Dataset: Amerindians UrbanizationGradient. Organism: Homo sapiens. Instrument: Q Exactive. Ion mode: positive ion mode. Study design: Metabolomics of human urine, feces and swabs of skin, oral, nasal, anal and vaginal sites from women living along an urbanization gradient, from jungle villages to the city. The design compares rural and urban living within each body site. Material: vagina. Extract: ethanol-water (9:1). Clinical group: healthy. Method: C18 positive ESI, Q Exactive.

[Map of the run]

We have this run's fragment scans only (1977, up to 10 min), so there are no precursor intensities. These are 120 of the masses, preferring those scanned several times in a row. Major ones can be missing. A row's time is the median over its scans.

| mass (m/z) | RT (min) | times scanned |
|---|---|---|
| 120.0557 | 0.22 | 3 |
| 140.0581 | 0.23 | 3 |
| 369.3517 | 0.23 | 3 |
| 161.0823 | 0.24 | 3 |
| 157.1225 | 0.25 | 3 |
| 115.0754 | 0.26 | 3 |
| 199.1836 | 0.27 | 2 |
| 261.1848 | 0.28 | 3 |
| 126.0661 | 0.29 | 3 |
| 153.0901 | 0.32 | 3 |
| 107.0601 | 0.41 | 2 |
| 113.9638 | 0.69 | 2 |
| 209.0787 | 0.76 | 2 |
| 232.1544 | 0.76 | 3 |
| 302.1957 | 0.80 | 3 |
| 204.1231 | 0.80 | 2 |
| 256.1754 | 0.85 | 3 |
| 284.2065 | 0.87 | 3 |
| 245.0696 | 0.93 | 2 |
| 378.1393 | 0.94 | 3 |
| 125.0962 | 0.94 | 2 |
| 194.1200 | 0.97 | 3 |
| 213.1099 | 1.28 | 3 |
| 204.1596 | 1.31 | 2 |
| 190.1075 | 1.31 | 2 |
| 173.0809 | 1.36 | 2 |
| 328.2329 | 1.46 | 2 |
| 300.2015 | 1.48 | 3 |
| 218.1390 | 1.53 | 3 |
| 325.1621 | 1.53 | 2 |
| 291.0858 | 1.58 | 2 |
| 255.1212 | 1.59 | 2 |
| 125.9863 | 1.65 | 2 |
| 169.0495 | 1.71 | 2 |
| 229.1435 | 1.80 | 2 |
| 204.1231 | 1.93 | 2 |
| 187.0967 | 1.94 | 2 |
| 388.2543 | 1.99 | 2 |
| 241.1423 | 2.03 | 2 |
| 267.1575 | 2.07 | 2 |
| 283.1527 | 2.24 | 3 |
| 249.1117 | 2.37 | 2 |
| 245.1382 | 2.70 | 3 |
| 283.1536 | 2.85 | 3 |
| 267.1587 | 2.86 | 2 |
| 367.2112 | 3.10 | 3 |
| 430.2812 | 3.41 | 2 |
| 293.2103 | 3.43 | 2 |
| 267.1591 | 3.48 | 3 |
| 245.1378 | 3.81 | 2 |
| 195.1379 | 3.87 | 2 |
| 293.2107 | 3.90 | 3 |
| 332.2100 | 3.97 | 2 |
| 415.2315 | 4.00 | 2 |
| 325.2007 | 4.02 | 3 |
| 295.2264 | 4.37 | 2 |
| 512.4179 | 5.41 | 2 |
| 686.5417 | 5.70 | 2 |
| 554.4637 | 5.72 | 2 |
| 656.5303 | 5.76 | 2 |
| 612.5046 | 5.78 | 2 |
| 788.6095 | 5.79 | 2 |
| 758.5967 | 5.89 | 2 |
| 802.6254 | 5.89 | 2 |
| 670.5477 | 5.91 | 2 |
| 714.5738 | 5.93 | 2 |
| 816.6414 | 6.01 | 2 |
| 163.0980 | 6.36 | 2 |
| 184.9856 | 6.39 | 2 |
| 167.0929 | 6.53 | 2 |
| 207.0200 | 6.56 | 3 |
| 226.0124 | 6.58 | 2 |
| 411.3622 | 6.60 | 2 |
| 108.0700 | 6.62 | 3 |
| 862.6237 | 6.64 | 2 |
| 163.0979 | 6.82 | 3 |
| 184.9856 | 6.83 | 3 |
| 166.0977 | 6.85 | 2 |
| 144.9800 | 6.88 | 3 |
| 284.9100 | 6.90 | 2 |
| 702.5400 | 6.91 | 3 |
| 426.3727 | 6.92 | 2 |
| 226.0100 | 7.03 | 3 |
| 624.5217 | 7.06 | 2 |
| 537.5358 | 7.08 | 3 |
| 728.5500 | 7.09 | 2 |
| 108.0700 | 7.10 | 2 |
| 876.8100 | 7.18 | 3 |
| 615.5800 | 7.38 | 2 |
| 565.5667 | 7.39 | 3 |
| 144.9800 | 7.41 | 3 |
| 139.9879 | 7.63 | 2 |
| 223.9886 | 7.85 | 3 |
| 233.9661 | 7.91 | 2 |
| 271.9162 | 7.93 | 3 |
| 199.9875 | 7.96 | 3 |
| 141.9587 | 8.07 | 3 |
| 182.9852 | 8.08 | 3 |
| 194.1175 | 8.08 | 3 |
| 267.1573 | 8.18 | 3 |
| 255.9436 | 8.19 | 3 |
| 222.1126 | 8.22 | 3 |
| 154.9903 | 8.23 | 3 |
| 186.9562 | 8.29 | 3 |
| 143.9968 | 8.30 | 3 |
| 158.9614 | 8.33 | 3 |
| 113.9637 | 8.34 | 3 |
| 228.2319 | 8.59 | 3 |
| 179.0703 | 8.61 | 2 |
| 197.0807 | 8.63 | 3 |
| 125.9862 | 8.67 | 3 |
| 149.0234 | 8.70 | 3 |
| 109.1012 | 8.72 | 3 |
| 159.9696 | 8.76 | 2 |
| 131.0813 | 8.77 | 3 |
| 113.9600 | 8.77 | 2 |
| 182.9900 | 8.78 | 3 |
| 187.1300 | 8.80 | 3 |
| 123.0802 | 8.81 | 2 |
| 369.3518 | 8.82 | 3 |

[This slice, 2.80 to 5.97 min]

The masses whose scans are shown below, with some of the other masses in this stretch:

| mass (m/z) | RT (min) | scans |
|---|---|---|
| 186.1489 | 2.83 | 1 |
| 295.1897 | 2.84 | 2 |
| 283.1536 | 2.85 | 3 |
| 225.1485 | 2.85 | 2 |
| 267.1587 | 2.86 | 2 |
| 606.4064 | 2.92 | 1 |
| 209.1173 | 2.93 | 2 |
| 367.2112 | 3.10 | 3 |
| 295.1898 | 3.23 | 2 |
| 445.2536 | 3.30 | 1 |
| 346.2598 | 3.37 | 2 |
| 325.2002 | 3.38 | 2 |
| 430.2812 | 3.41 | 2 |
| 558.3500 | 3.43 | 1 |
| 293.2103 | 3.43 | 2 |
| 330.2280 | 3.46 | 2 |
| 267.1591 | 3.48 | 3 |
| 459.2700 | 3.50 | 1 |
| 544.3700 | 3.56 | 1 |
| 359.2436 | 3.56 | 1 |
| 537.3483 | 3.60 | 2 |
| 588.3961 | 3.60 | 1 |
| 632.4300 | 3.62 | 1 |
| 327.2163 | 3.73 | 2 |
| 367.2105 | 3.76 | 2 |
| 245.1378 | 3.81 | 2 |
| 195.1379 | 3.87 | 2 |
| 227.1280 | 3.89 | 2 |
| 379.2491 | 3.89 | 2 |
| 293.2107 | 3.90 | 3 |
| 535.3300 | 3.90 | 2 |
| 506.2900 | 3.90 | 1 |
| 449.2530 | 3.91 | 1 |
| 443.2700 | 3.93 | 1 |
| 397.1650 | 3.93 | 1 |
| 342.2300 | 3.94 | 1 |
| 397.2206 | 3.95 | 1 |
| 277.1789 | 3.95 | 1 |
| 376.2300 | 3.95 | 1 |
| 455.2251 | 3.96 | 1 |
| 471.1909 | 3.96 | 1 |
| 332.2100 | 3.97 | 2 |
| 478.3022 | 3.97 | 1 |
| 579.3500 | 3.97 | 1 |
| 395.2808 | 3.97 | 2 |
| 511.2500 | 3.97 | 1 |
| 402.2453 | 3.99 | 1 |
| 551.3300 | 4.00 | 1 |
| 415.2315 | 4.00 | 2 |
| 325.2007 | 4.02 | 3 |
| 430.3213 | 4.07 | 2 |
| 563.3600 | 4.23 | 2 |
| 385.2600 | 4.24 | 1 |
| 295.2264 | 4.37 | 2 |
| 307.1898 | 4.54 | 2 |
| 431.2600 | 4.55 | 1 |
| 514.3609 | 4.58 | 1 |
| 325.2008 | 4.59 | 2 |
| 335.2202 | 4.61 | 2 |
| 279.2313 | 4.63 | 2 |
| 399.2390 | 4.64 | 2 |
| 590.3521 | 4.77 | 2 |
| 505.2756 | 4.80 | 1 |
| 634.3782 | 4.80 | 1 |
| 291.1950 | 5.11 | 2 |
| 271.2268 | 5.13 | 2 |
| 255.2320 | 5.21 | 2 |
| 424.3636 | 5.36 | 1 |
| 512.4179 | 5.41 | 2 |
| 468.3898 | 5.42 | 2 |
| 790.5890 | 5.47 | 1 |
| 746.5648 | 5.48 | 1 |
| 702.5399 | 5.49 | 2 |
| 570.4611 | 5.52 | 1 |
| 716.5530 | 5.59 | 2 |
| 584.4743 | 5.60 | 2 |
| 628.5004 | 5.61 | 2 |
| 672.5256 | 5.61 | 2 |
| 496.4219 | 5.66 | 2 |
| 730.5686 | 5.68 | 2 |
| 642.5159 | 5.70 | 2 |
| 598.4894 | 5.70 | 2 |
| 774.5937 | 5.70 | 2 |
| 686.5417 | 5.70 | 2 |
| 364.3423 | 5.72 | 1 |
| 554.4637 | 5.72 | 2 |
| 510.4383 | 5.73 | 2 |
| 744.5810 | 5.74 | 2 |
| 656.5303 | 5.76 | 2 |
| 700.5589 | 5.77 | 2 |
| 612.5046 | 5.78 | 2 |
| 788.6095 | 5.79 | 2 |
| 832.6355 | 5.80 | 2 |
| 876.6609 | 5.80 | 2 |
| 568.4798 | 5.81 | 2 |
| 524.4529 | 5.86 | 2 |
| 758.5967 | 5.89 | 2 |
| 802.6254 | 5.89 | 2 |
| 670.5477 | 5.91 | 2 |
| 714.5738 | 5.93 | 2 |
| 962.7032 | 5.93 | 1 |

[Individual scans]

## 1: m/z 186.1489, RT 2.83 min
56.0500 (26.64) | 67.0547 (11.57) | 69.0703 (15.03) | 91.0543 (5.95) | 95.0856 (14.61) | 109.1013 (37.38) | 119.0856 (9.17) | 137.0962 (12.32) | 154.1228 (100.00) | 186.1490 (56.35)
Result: The ion is C10H20NO2+. (p = 1.00).
Peak assignments:
- 186.1490: C10H20NO2+ precursor
- 154.1228: C9H16NO+ (CH4O lost)
- 137.0962: C9H13O+
- 119.0856: C9H11+
- 109.1013: C8H13+ (C2H7NO2 lost)
- 95.0856: C7H11+ (C3H9NO2 lost)
- 91.0543: C7H7+
- 69.0703: C5H9+
- 67.0547: C5H7+
- 56.0500: C3H6N+

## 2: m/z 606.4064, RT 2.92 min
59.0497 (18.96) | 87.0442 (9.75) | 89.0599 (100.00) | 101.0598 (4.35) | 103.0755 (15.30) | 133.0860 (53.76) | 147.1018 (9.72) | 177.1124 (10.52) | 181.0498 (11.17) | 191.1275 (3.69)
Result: Likely formula C27H56O13 ([M+NH4]+, ion C27H60NO13+). (p = 0.98).
Peak assignments:
- 181.0498: C9H9O4+
- 177.1124: C8H17O4+
- 147.1018: C7H15O3+
- 133.0860: C6H13O3+
- 103.0755: C5H11O2+
- 101.0598: C5H9O2+
- 89.0599: C4H9O2+
- 87.0442: C4H7O2+
- 59.0497: C3H7O+

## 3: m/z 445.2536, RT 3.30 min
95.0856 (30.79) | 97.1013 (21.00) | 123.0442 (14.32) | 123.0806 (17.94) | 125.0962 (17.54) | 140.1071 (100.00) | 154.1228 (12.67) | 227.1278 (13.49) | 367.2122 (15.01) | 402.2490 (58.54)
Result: Likely formula C21H36N2O8 ([M+H]+, ion C21H37N2O8+). (p = 0.94).
Peak assignments:
- 402.2490: C20H36NO7+ (HNCO lost)
- 367.2122: C20H31O6+ (CH6N2O2 lost)
- 227.1278: C12H19O4+
- 154.1228: C9H16NO+
- 140.1071: C8H14NO+
- 125.0962: C8H13O+
- 123.0806: C8H11O+
- 123.0442: C7H7O2+
- 97.1013: C7H13+
- 95.0856: C7H11+

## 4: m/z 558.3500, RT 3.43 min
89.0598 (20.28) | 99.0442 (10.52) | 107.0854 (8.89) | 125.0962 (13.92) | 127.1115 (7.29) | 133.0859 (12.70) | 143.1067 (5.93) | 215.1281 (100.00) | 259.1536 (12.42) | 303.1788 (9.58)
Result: Likely formula C25H48O12 ([M+NH4]+, ion C25H52NO12+). (p = 0.92).
Structure candidates for C25H48O12 [M+NH4]+, most likely first:
- O=C(O)CCCCCCCC(=O)OCCOCCOCCOCCOCCOCCOCCOCCO (in silico) 0.09
- O=C(CCCCCCCC(=O)OCCOCCOCCOCCO)OCCOCCOCCOCCO (in silico) 0.04
- other 0.87
Peak assignments:
- 259.1536: C13H23O5+
- 215.1281: C11H19O4+
- 143.1067: C8H15O2+
- 133.0859: C6H13O3+
- 127.1115: C8H15O+
- 125.0962: C8H13O+
- 107.0854: C8H11+
- 99.0442: C5H7O2+
- 89.0598: C4H9O2+

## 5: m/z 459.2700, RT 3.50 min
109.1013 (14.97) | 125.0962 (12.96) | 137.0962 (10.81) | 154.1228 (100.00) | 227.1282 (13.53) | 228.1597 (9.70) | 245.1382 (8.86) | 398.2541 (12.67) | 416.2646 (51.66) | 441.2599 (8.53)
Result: Likely formula C22H38N2O8 ([M+H]+, ion C22H39N2O8+). (p = 0.92).
Peak assignments:
- 441.2599: C22H37N2O7+ (H2O lost)
- 416.2646: C21H38NO7+ (HNCO lost)
- 398.2541: C21H36NO6+ (CH3NO2 lost)
- 245.1382: C12H21O5+
- 228.1597: C12H22NO3+
- 227.1282: C12H19O4+
- 154.1228: C9H16NO+
- 137.0962: C9H13O+
- 125.0962: C8H13O+
- 109.1013: C8H13+

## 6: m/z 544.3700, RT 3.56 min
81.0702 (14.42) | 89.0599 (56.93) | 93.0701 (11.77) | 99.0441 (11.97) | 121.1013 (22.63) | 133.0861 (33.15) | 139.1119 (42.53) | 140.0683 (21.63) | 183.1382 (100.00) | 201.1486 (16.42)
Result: Likely formula C25H50O11 ([M+NH4]+, ion C25H54NO11+). (p = 0.96).
Peak assignments:
- 201.1486: C11H21O3+
- 183.1382: C11H19O2+
- 139.1119: C9H15O+
- 133.0861: C6H13O3+
- 121.1013: C9H13+
- 99.0441: C5H7O2+
- 93.0701: C7H9+
- 89.0599: C4H9O2+
- 81.0702: C6H9+

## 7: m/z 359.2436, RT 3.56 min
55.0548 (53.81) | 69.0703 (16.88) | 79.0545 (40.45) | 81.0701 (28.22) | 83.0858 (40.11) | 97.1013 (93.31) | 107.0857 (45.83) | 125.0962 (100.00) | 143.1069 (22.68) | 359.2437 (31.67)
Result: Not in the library, but it fragments like Bonactin (CCC(O)CC1CCC(C(C)C(=O)OC(C)CC2CCC(C(C)C(=O)O)O2)O1) offset by -42.0106 = -C2H2O. (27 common, 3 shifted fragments) So [M+H]+ of C19H34O6. Treat the relationship as a lead only.
Peak assignments:
- 359.2437: C19H35O6+ precursor
- 143.1069: C8H15O2+
- 125.0962: C8H13O+
- 107.0857: C8H11+
- 97.1013: C7H13+
- 83.0858: C6H11+
- 81.0701: C6H9+
- 79.0545: C6H7+
- 69.0703: C5H9+
- 55.0548: C4H7+

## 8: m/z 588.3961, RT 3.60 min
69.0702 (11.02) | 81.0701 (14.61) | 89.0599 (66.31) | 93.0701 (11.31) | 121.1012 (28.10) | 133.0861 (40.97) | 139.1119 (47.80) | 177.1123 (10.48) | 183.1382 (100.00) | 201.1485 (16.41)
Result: Likely formula C27H54O12 ([M+NH4]+, ion C27H58NO12+). (p = 0.97).
Peak assignments:
- 201.1485: C11H21O3+
- 183.1382: C11H19O2+
- 177.1123: C8H17O4+
- 139.1119: C9H15O+
- 133.0861: C6H13O3+
- 121.1012: C9H13+
- 93.0701: C7H9+
- 89.0599: C4H9O2+
- 81.0701: C6H9+
- 69.0702: C5H9+

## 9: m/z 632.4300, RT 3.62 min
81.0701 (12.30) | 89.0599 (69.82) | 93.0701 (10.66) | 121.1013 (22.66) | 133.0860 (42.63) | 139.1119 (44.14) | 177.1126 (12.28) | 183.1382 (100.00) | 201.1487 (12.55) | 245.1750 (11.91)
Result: Fragments with one fitting formula: 139.1119 C9H15O+, 133.0860 C6H13O3+, 121.1013 C9H13+, 93.0701 C7H9+, 89.0599 C4H9O2+, 81.0701 C6H9+. Tentative formulas, best first: C33H63NO8P+ 0.41.

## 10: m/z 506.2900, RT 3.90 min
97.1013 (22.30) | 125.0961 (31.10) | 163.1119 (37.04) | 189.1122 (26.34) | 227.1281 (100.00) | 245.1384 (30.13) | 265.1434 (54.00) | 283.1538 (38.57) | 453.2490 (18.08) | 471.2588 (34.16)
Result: Fragments with one fitting formula: 163.1119 C11H15O+, 97.1013 C7H13+.

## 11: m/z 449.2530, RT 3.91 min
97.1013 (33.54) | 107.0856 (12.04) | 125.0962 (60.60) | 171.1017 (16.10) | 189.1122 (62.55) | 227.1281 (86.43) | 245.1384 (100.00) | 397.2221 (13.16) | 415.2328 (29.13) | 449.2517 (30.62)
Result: [M+H-H2O]+ of C25H38O8; a weak lead is Androsterone glucuronide, CC12CCC3C(CCC4CC(OC5OC(C(=O)O)C(O)C(O)C5O)CCC43C)C1CCC2=O or something close to it. This scan alone may not settle the call. (p = 0.50).
Peak assignments:
- 449.2517: C25H37O7+ precursor
- 397.2221: C21H33O7+ (C4H4 lost)
- 245.1384: C12H21O5+
- 227.1281: C12H19O4+
- 189.1122: C9H17O4+
- 171.1017: C9H15O3+
- 125.0962: C8H13O+
- 107.0856: C8H11+
- 97.1013: C7H13+

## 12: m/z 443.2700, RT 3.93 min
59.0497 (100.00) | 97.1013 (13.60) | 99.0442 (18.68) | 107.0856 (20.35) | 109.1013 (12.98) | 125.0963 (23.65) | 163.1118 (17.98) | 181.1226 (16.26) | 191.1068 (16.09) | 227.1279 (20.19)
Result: Fragments with one fitting formula: 125.0963 C8H13O+, 109.1013 C8H13+, 107.0856 C8H11+, 99.0442 C5H7O2+, 97.1013 C7H13+, 59.0497 C3H7O+.

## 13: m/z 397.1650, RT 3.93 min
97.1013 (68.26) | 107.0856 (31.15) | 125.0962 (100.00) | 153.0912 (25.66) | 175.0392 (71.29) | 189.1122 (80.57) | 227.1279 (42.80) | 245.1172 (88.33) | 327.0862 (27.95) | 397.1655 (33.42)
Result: Ion formula probably C23H25O6+. (p = 0.56).
Peak assignments:
- 397.1655: C23H25O6+ precursor
- 327.0862: C18H15O6+ (C5H10 lost)
- 245.1172: C15H17O3+
- 227.1279: C12H19O4+
- 189.1122: C9H17O4+
- 175.0392: C10H7O3+
- 153.0912: C9H13O2+
- 125.0962: C8H13O+
- 107.0856: C8H11+
- 97.1013: C7H13+

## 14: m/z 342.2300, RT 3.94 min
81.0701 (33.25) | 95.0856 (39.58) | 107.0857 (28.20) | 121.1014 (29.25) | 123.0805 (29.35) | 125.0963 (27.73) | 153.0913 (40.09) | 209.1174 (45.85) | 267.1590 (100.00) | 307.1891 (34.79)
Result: Fragments with one fitting formula: 125.0963 C8H13O+, 121.1014 C9H13+, 107.0857 C8H11+, 95.0856 C7H11+, 81.0701 C6H9+.

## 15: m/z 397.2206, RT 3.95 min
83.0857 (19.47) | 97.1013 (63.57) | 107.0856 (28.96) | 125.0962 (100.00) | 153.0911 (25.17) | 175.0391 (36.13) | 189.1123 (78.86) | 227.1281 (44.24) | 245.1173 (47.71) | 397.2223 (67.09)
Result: Ion formula probably C19H34NaO7+. Another ion of the same compound would help confirm this. (p = 0.66).
Peak assignments:
- 397.2223: C19H34NaO7+ precursor
- 227.1281: C12H19O4+
- 189.1123: C9H17O4+
- 175.0391: C10H7O3+
- 153.0911: C9H13O2+
- 125.0962: C8H13O+
- 107.0856: C8H11+
- 97.1013: C7H13+
- 83.0857: C6H11+

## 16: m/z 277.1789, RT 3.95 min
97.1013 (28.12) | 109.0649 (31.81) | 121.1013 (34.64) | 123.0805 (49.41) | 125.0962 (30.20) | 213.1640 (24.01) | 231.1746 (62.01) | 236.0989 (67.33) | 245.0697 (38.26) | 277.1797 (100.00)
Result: The ion is C17H25O3+. (p = 1.00).
Structure candidates for C17H24O3 [M+H]+, most likely first:
- 13-Keto-8(14)-Podocarpen-18-oic acid, CC1(C(=O)O)CCCC2(C)C3CCC(=O)C=C3CCC12 0.44
- other 0.56
Peak assignments:
- 277.1797: C17H25O3+ precursor
- 231.1746: C16H23O+ (CH2O2 lost)
- 213.1640: C16H21+ (CH2O2 + H2O lost)
- 125.0962: C8H13O+
- 123.0805: C8H11O+
- 121.1013: C9H13+
- 109.0649: C7H9O+
- 97.1013: C7H13+

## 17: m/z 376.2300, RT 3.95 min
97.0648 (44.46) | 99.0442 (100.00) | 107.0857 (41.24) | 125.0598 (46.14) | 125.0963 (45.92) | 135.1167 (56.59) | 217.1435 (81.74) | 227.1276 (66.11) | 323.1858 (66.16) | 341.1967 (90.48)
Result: Fragments with one fitting formula: 135.1167 C10H15+, 125.0963 C8H13O+, 125.0598 C7H9O2+, 107.0857 C8H11+, 99.0442 C5H7O2+.

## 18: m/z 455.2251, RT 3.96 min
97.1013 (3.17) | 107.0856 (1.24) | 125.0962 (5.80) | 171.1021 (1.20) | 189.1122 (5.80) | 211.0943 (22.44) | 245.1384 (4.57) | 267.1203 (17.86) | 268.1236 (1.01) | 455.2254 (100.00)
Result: Ion formula probably C21H36NaO9+.
Peak assignments:
- 455.2254: C21H36NaO9+ precursor
- 267.1203: C12H20NaO5+
- 245.1384: C12H21O5+
- 211.0943: C9H16NaO4+
- 189.1122: C9H17O4+
- 171.1021: C9H15O3+
- 125.0962: C8H13O+
- 107.0856: C8H11+
- 97.1013: C7H13+

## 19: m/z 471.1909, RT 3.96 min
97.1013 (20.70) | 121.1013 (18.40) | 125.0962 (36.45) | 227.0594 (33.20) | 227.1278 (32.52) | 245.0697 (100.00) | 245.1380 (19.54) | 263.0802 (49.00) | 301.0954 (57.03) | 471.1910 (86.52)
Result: Fragments with one fitting formula: 125.0962 C8H13O+, 121.1013 C9H13+, 97.1013 C7H13+. Tentative formulas, best first: C28H27N2O5+ 0.41; C20H31N4O7S+ 0.10.

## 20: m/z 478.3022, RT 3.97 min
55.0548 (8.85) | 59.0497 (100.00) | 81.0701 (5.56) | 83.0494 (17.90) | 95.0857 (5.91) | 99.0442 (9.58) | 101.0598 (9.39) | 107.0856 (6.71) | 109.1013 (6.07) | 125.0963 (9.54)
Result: Likely formula C23H40O9 ([M+NH4]+, ion C23H44NO9+). (p = 0.87).
Peak assignments:
- 125.0963: C8H13O+
- 109.1013: C8H13+
- 107.0856: C8H11+
- 101.0598: C5H9O2+
- 99.0442: C5H7O2+
- 95.0857: C7H11+
- 83.0494: C5H7O+
- 81.0701: C6H9+
- 59.0497: C3H7O+
- 55.0548: C4H7+

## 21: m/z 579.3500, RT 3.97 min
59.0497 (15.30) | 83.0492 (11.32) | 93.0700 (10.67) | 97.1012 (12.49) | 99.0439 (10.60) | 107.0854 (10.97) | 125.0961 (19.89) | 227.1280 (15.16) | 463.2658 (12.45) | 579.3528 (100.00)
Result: Fragments with one fitting formula: 107.0854 C8H11+, 97.1012 C7H13+, 93.0700 C7H9+, 83.0492 C5H7O+, 59.0497 C3H7O+. Tentative formulas, best first: C27H51N2O11+ 0.13.

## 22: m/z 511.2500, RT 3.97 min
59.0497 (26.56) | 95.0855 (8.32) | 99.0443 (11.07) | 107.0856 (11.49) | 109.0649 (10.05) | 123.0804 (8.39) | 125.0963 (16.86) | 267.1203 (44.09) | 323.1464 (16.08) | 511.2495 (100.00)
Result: Ion formula probably C24H40NaO10+. (p = 0.78).
Peak assignments:
- 511.2495: C24H40NaO10+ precursor
- 323.1464: C15H24NaO6+
- 267.1203: C12H20NaO5+
- 125.0963: C8H13O+
- 123.0804: C8H11O+
- 109.0649: C7H9O+
- 107.0856: C8H11+
- 99.0443: C5H7O2+
- 95.0855: C7H11+
- 59.0497: C3H7O+

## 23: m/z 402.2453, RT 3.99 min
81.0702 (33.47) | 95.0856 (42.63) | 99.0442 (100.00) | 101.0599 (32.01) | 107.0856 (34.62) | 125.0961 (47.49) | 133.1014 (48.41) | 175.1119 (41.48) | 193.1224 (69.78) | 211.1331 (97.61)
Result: Fragments with one fitting formula: 133.1014 C10H13+, 107.0856 C8H11+, 101.0599 C5H9O2+, 99.0442 C5H7O2+, 95.0856 C7H11+, 81.0702 C6H9+.

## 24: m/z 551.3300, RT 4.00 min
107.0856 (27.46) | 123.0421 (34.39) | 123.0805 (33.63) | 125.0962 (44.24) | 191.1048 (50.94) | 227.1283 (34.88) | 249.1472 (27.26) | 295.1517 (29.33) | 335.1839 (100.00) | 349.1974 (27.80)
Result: Fragments with one fitting formula: 125.0962 C8H13O+, 123.0805 C8H11O+, 107.0856 C8H11+. Tentative formulas, best first: C27H48N2NaO8+ 0.08.

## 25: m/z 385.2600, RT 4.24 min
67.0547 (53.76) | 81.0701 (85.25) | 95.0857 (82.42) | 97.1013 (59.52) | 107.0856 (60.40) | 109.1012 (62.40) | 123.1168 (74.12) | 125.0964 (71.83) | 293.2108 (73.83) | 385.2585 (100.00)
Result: Ion formula probably C21H37O6+. (p = 0.81).
Peak assignments:
- 385.2585: C21H37O6+ precursor
- 293.2108: C18H29O3+ (C3H8O3 lost)
- 125.0964: C8H13O+
- 123.1168: C9H15+
- 109.1012: C8H13+
- 107.0856: C8H11+
- 97.1013: C7H13+
- 95.0857: C7H11+
- 81.0701: C6H9+
- 67.0547: C5H7+

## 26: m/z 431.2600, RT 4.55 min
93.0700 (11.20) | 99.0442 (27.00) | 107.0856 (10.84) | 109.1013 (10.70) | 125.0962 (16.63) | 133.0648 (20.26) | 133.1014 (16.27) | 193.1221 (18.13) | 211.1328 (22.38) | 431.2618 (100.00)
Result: Fragments with one fitting formula: 133.1014 C10H13+, 125.0962 C8H13O+, 109.1013 C8H13+, 107.0856 C8H11+, 99.0442 C5H7O2+, 93.0700 C7H9+. Tentative formulas, best first: C29H35O3+ 0.19.

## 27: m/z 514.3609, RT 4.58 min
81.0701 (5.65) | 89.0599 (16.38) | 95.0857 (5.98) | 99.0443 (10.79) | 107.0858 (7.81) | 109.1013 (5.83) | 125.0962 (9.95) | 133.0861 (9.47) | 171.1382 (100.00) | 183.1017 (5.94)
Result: Fragments with one fitting formula: 171.1382 C10H19O2+, 133.0861 C6H13O3+, 125.0962 C8H13O+, 109.1013 C8H13+, 107.0858 C8H11+, 99.0443 C5H7O2+, 95.0857 C7H11+, 89.0599 C4H9O2+, 81.0701 C6H9+.

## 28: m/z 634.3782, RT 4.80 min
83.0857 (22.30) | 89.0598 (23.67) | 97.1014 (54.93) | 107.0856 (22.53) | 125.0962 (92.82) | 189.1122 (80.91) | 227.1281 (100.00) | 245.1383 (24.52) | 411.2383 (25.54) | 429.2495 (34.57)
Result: Likely formula C31H52O12 ([M+NH4]+, ion C31H56NO12+). (p = 0.96).
Peak assignments:
- 429.2495: C22H37O8+
- 411.2383: C22H35O7+
- 245.1383: C12H21O5+
- 227.1281: C12H19O4+
- 189.1122: C9H17O4+
- 125.0962: C8H13O+
- 107.0856: C8H11+
- 97.1014: C7H13+
- 89.0598: C4H9O2+
- 83.0857: C6H11+

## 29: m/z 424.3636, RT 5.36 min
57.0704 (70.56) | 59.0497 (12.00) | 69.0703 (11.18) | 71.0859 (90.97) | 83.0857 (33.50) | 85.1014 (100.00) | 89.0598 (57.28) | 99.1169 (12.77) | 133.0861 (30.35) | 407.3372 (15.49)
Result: Likely formula C22H46O6 ([M+NH4]+, ion C22H50NO6+). (p = 0.93).
Peak assignments:
- 407.3372: C22H47O6+ (NH3 lost)
- 99.1169: C7H15+
- 85.1014: C6H13+
- 83.0857: C6H11+
- 71.0859: C5H11+
- 69.0703: C5H9+
- 59.0497: C3H7O+
- 57.0704: C4H9+

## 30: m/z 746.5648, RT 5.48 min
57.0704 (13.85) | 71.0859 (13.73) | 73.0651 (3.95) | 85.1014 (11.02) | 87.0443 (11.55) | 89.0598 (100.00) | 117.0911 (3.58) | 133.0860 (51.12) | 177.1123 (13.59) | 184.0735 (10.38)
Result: Likely formula C37H76O13 ([M+NH4]+, ion C37H80NO13+). (p = 0.97).
Peak assignments:
- 177.1123: C8H17O4+
- 133.0860: C6H13O3+
- 89.0598: C4H9O2+
- 87.0443: C4H7O2+
- 85.1014: C6H13+
- 71.0859: C5H11+
- 57.0704: C4H9+

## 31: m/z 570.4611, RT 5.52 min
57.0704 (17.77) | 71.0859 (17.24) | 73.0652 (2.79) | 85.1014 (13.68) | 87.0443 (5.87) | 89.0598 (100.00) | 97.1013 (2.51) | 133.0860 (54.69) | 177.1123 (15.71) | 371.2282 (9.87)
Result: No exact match. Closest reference: Polidocanol, CCCCCCCCCCCCOCCOCCOCCOCCOCCOCCOCCOCCOCCO ([M+NH4]+ 600.4681), shifted by -30.0106 (-CH2O). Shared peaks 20, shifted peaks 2. Likely C29H60O9, observed as [M+NH4]+. Treat the relationship as a lead only.
Peak assignments:
- 177.1123: C8H17O4+
- 133.0860: C6H13O3+
- 97.1013: C7H13+
- 89.0598: C4H9O2+
- 87.0443: C4H7O2+
- 85.1014: C6H13+
- 73.0652: C4H9O+
- 71.0859: C5H11+
- 57.0704: C4H9+

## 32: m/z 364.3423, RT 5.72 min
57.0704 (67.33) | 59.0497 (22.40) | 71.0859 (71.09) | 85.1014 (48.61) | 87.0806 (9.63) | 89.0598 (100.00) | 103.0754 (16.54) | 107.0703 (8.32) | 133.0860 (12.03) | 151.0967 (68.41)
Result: Likely formula C20H42O4 ([M+NH4]+, ion C20H46NO4+). (p = 0.97). Class: Organooxygen compounds.
Structure candidates for C20H42O4 [M+NH4]+, most likely first:
- 2-[2-(2-tetradecoxyethoxy)ethoxy]ethanol, CCCCCCCCCCCCCCOCCOCCOCCO 0.44
- other 0.56
Peak assignments:
- 151.0967: C6H15O4+
- 107.0703: C4H11O3+
- 103.0754: C5H11O2+
- 87.0806: C5H11O+
- 85.1014: C6H13+
- 71.0859: C5H11+
- 59.0497: C3H7O+
- 57.0704: C4H9+

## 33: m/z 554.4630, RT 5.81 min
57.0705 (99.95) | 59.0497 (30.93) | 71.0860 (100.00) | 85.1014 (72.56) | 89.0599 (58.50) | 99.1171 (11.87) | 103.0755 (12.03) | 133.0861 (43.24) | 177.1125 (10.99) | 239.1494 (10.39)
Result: Likely formula C29H60O8 ([M+NH4]+, ion C29H64NO8+). (p = 0.97).
Structure candidates for C29H60O8 [M+NH4]+, most likely first:
- CCCCCCCCCCCCOCC(C)OCC(C)OCC(C)OCCOCCOCCOCCO 0.24
- CCCCCCCCCCCCCOCC(C)OCC(C)OCCOCCOCCOCCOCCO 0.08
- CCCCCCCCCCCCCCOCC(C)OCCOCCOCCOCCOCCOCCO 0.06
- CCCCCCCCCCCCCCCOCCOCCOCCOCCOCCOCCOCCO 0.06
- CCCCCCCCCCCOCC(C)OCC(C)OCC(C)OCC(C)OCCOCCOCCO (in silico) 0.04
- other 0.52
Peak assignments:
- 239.1494: C10H23O6+
- 103.0755: C5H11O2+
- 99.1171: C7H15+
- 85.1014: C6H13+
- 71.0860: C5H11+
- 59.0497: C3H7O+
- 57.0705: C4H9+

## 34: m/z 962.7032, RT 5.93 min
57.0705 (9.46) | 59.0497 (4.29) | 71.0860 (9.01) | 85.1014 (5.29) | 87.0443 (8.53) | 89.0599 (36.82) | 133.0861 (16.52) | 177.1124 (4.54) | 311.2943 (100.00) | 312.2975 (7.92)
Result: Likely formula C48H96O17 ([M+NH4]+, ion C48H100NO17+). (p = 0.92).
Structure candidates for C48H96O17 [M+NH4]+, most likely first:
- CCCCCCCCCCCCCCCCCC(=O)OCCOCCOCCOCCOCCOCCOCCOCCOCCOCCOCCOCCOCCOCCOCCO (in silico) 0.20
- other 0.80
Peak assignments:
- 311.2943: C20H39O2+
- 177.1124: C8H17O4+
- 133.0861: C6H13O3+
- 89.0599: C4H9O2+
- 87.0443: C4H7O2+
- 85.1014: C6H13+
- 71.0860: C5H11+
- 59.0497: C3H7O+
- 57.0705: C4H9+

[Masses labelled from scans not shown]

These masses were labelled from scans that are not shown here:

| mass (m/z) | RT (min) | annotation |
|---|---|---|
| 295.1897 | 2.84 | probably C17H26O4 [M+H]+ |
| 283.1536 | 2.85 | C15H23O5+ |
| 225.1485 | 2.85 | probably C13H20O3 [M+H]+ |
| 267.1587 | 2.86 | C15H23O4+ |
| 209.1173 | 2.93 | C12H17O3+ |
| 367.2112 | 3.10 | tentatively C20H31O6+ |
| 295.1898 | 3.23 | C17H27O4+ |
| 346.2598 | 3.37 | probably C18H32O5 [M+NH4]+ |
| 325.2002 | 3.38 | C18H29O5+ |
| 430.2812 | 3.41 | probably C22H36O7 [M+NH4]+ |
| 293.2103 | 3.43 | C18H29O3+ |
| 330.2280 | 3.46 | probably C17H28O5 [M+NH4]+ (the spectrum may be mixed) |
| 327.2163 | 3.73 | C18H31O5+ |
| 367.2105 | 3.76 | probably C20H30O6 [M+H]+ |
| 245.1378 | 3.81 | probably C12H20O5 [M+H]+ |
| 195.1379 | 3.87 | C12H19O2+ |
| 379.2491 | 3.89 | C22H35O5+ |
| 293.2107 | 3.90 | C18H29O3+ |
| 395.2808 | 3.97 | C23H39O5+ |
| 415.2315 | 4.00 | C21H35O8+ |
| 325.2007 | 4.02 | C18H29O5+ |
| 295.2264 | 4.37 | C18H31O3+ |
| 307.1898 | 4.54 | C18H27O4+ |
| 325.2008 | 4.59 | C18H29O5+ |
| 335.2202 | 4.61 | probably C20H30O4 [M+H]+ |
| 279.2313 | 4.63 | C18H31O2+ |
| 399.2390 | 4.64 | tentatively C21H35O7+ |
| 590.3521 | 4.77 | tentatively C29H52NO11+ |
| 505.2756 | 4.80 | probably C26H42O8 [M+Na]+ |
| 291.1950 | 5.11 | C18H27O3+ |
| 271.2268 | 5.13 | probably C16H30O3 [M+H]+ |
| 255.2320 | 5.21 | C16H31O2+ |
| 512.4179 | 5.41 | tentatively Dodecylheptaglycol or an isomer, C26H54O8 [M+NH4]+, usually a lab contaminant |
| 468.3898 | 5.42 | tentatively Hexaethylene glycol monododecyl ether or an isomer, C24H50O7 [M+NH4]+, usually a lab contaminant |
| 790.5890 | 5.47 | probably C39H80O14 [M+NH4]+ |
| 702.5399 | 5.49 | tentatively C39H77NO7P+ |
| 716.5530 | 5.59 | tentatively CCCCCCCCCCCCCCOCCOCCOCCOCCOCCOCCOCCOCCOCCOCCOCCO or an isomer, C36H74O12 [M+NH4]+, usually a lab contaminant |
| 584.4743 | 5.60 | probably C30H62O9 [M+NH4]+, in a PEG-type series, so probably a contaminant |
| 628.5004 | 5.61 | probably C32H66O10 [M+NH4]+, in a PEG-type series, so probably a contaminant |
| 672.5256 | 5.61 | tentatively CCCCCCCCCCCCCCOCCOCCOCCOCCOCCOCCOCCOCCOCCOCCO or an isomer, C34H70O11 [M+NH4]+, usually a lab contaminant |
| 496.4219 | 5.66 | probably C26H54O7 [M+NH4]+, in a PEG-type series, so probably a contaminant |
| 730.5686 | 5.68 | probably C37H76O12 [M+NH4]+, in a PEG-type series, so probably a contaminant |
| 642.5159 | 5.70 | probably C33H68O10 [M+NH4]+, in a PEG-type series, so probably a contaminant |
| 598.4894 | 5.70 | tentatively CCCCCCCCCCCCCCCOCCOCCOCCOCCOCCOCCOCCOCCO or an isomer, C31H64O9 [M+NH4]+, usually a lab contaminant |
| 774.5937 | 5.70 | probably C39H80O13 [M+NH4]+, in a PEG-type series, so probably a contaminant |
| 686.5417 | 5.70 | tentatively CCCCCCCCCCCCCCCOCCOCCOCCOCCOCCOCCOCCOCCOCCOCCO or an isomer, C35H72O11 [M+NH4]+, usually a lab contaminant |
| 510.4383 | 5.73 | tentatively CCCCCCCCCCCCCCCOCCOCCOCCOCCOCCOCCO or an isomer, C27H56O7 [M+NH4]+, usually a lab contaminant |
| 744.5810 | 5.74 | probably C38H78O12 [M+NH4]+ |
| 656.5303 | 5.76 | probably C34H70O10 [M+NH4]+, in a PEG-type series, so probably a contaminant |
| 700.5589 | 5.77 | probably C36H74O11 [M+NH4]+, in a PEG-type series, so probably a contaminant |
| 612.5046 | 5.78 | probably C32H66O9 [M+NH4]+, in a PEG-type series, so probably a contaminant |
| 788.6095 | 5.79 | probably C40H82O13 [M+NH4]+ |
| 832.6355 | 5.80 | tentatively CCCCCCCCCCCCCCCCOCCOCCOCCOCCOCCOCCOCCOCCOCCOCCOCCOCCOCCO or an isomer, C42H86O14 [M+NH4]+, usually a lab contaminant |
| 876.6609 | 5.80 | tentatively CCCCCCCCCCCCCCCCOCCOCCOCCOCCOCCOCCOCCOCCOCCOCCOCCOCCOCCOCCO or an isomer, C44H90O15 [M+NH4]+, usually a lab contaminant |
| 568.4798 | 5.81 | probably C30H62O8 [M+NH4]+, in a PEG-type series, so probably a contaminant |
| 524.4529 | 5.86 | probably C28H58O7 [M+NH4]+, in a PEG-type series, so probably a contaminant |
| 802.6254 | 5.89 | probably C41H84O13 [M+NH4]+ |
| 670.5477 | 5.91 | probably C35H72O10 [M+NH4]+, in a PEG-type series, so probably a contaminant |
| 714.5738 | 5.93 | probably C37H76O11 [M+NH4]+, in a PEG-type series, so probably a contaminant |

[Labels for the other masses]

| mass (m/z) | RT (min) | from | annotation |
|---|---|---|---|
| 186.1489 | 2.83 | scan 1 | C10H20NO2+ |
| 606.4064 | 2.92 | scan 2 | probably C27H56O13 [M+NH4]+ |
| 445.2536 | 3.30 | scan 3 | probably C21H36N2O8 [M+H]+ |
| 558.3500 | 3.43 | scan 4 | probably C25H48O12 [M+NH4]+ |
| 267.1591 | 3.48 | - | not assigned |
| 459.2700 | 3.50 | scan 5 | probably C22H38N2O8 [M+H]+ |
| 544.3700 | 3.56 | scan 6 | probably C25H50O11 [M+NH4]+ |
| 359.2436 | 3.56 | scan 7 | probably C19H34O6 [M+H]+ |
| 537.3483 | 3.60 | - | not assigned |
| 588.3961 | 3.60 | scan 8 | probably C27H54O12 [M+NH4]+ |
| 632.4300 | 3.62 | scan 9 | not assigned |
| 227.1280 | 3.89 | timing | probably [M+H-H2O]+ of the molecule that gives 245.1378 (C12H20O5) |
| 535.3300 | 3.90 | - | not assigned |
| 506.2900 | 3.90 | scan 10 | not assigned |
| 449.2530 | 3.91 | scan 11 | tentatively Androsterone glucuronide or an isomer, C25H38O8 [M+H-H2O]+ |
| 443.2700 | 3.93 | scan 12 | not assigned |
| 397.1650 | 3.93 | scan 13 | tentatively C23H25O6+ |
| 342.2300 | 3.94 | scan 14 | not assigned |
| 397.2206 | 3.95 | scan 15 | tentatively C19H34NaO7+ |
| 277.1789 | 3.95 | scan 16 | C17H25O3+ |
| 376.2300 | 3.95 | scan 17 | not assigned |
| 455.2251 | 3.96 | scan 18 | tentatively C21H36NaO9+ |
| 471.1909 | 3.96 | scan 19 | not assigned |
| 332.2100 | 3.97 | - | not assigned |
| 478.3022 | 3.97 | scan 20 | probably C23H40O9 [M+NH4]+ |
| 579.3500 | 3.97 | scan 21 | not assigned |
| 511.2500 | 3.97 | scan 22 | tentatively C24H40NaO10+ |
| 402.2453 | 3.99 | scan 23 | not assigned |
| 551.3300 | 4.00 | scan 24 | not assigned |
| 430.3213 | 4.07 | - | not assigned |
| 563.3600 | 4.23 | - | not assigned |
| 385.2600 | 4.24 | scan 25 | tentatively C21H37O6+ |
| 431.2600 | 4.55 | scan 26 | not assigned |
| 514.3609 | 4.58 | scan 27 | not assigned |
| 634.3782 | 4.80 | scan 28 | probably C31H52O12 [M+NH4]+ |
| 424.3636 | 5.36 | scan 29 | probably C22H46O6 [M+NH4]+ |
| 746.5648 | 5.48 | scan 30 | probably C37H76O13 [M+NH4]+ |
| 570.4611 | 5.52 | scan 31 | probably C29H60O9 [M+NH4]+ |
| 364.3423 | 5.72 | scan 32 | probably C20H42O4 [M+NH4]+ |
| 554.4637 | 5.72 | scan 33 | probably C29H60O8 [M+NH4]+, in a PEG-type series, so probably a contaminant |
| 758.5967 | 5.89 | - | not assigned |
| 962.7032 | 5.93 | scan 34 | probably C48H96O17 [M+NH4]+ |

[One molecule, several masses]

- At 3.81 min, 2 masses probably come from one molecule, C12H20O5: 245.1378 [M+H]+ and 227.1280 [M+H-H2O]+.